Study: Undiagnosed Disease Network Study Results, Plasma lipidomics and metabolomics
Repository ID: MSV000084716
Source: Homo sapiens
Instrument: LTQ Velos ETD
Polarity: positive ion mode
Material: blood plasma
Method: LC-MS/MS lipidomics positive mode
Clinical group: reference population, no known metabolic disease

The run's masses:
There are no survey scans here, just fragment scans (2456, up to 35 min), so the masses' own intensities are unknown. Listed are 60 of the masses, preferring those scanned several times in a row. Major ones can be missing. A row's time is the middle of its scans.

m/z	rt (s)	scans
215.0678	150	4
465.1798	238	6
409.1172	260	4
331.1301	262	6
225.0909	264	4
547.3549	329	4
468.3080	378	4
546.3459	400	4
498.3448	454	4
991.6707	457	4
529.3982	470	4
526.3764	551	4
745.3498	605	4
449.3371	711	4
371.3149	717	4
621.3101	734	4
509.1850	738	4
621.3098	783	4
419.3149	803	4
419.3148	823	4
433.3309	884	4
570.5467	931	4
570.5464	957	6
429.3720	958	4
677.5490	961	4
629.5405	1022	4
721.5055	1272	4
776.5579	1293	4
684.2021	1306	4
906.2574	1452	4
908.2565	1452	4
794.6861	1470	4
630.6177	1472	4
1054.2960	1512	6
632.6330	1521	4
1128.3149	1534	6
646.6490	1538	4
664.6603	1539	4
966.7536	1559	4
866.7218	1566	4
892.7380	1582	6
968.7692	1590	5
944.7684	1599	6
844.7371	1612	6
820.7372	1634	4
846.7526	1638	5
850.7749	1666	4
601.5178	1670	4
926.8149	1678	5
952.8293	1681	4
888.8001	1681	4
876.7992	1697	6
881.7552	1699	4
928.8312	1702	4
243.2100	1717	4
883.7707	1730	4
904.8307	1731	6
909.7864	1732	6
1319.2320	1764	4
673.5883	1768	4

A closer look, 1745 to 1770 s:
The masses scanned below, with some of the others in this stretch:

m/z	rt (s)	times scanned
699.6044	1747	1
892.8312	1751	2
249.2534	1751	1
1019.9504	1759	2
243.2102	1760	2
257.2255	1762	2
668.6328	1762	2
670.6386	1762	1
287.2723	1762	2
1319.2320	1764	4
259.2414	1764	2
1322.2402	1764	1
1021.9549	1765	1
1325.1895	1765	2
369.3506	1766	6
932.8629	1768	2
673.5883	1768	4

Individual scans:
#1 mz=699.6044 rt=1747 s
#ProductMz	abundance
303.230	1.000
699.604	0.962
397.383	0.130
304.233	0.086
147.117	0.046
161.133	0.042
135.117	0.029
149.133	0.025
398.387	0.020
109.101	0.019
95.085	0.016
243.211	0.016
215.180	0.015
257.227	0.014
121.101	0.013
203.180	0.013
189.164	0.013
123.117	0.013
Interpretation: [M+Na]+ of C47H80O2; probably SE 29:1/18:2, CCCCCC=CCC=CCCCCCCCC(=O)OC1CCC2(C)C(=CCC3C2CCC2(C)C(C(C)CCC(CC)C(C)C)CCC32)C1 or a near isomer. Likely class: Steroids and steroid derivatives.
Peaks: 147.117 = C11H15+; 161.133 = C12H17+; 303.230 = C18H32NaO2+; 397.383 = C29H49+; 699.604 = precursor

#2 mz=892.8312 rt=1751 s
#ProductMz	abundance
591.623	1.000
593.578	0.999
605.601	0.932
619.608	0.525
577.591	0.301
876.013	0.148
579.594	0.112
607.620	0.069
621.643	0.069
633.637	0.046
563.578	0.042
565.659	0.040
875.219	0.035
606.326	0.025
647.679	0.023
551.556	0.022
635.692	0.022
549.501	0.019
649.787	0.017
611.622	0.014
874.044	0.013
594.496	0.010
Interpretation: Best ion formula, uncertain: C56H110NO6+. A better scan would help confirm this.

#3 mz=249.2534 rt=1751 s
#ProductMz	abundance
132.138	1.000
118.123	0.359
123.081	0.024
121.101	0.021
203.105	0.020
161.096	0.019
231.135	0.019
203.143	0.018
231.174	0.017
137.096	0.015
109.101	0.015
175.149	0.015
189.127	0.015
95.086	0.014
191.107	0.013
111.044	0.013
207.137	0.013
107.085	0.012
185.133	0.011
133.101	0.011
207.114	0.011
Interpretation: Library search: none. No formula scored well. Low-mass fragments fit 132.138 C7H18NO+, 118.123 C6H16NO+.

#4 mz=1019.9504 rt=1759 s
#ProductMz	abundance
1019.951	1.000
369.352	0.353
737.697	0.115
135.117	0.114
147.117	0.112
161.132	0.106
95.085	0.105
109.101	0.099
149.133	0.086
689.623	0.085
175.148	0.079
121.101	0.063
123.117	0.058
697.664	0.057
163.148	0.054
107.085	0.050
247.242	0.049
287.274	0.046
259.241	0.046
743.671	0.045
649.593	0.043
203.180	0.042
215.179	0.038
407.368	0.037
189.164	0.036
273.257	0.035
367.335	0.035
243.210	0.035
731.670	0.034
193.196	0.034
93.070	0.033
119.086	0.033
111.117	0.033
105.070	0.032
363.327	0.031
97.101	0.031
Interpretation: Ion C72H123O2+, likely [M+H]+ of C72H122O2; structure open. A better scan would help confirm this.
Peaks: 93.070 = C7H9+; 95.085 = C7H11+; 97.101 = C7H13+; 105.070 = C8H9+; 107.085 = C8H11+; 109.101 = C8H13+; 111.117 = C8H15+; 119.086 = C9H11+; 121.101 = C9H13+; 123.117 = C9H15+; 135.117 = C10H15+; 147.117 = C11H15+; 149.133 = C11H17+; 161.132 = C12H17+; 163.148 = C12H19+; 175.148 = C13H19+; 189.164 = C14H21+; 193.196 = C14H25+; 203.180 = C15H23+; 215.179 = C16H23+; 243.210 = C18H27+; 247.242 = C18H31+; 259.241 = C19H31+; 273.257 = C20H33+; 287.274 = C21H35+; 363.327 = C24H43O2+; 367.335 = C27H43+; 369.352 = C27H45+; 407.368 = C30H47+; 649.593 = C45H77O2+; 689.623 = C48H81O2+; 697.664 = C51H85+; 731.670 = C51H87O2+; 737.697 = C54H89+; 743.671 = C52H87O2+; 1019.951 = precursor
Structure candidates for C72H122O2 [M+H]+, most likely first: CC(C)CCCC(C)C1CCC2C3CC=C4CC(CCCCCCCCC=CCCCCCCCC(=O)OC5CCC6(C)C(=CCC7C6CCC6(C)C(C(C)CCCC(C)C)CCC76)C5)CCC4(C)C3CCC12C (0.25); other (0.75)

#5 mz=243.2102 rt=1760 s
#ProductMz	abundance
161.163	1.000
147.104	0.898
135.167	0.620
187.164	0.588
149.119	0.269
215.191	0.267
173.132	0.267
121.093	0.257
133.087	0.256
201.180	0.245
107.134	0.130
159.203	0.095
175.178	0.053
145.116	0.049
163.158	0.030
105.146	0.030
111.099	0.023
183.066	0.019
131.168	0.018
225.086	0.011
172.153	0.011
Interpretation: Composition C18H27+; not identified further. A better scan would help confirm this. Some main peaks are unassigned, so the spectrum may be mixed.

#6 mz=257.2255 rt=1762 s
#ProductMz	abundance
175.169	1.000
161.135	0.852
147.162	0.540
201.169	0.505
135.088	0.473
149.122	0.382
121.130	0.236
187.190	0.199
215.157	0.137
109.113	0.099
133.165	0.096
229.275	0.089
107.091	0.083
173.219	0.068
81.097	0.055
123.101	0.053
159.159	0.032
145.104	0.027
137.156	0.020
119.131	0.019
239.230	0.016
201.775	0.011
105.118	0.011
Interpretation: Composition C19H29+; not identified further. A better scan would help confirm this. Some main peaks are unassigned, so the spectrum may be mixed.

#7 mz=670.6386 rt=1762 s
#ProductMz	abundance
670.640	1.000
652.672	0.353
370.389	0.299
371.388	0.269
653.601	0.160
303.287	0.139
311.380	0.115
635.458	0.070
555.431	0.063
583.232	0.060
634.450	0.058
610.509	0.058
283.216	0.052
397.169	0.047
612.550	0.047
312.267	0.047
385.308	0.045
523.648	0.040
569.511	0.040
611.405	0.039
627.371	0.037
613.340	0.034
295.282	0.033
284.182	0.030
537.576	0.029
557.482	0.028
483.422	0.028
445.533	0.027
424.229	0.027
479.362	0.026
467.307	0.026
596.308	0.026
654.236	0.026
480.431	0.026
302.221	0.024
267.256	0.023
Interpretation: Best ion formula, uncertain: C45H82NO2+. What was isolated is the M+2 isotope of that ion.

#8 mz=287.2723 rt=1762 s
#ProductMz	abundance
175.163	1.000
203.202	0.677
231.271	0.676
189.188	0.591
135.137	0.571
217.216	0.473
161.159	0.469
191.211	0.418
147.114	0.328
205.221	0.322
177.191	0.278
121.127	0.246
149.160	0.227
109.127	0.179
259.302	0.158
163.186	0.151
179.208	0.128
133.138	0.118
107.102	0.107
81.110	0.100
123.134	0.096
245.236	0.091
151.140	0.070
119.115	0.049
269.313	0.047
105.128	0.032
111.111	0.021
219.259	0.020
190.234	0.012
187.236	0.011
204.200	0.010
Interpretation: Composition C21H35+; not identified further. A better scan would help confirm this. Some main peaks are unassigned, so the spectrum may be mixed.

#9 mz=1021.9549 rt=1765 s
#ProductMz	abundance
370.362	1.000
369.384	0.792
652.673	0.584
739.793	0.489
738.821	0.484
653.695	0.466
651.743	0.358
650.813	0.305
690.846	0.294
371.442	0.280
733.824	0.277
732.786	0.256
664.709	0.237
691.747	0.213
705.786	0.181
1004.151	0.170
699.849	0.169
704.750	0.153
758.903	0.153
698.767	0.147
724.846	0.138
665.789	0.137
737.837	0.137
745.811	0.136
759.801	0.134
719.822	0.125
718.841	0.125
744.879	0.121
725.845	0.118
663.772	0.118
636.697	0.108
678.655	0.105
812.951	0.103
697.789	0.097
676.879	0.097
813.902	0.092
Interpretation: Best ion formula, uncertain: C72H123O2+. What was isolated is the M+2 isotope of that ion.

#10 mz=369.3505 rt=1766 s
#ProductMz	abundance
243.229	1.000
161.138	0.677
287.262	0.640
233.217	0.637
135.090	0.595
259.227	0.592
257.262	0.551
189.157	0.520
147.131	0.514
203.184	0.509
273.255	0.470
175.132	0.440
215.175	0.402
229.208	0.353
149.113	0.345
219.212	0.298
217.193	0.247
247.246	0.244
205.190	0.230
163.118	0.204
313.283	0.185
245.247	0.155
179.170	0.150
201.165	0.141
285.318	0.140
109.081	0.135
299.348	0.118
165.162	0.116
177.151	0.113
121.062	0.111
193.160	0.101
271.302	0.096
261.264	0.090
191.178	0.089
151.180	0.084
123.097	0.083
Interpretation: Best ion formula, uncertain: C27H45+. A better scan would help confirm this. Some main peaks are unassigned, so the spectrum may be mixed.

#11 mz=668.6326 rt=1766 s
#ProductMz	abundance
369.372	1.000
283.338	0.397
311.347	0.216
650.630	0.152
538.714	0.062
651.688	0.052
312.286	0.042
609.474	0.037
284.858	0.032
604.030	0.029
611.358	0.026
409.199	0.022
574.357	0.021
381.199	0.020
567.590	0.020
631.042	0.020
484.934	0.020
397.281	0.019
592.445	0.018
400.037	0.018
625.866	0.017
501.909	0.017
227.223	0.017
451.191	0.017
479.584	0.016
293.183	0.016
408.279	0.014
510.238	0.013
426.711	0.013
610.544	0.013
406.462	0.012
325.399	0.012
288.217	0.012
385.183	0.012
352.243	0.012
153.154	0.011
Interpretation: Best ion formula, uncertain: C45H82NO2+.
Peaks: 369.372 = C24H49O2+

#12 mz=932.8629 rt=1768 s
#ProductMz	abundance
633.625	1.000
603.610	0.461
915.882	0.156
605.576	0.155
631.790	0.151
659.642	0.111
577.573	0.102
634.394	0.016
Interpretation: Best ion formula, uncertain: C59H114NO6+.

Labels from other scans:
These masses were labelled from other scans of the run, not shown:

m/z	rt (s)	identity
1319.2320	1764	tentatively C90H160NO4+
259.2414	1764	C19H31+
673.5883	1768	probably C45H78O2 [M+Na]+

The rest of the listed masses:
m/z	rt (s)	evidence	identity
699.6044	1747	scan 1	likely SE 29:1/18:2 or an isomer, C47H80O2 [M+Na]+
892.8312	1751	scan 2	tentatively C56H110NO6+
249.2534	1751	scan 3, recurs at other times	unknown (perhaps background, or a peak's tail)
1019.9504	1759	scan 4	probably C72H122O2 [M+H]+
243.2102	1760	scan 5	probably C18H27+ (the spectrum may be mixed)
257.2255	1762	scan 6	probably C19H29+ (the spectrum may be mixed)
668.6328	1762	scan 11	tentatively C45H82NO2+
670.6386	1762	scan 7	perhaps an isotope peak of C45H82NO2+
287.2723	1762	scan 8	probably C21H35+ (the spectrum may be mixed)
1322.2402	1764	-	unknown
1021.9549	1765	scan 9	perhaps an isotope peak of C72H123O2+
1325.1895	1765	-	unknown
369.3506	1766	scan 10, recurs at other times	tentatively C27H45+ (the spectrum may be mixed) (perhaps background, or a peak's tail)
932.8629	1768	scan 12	tentatively C59H114NO6+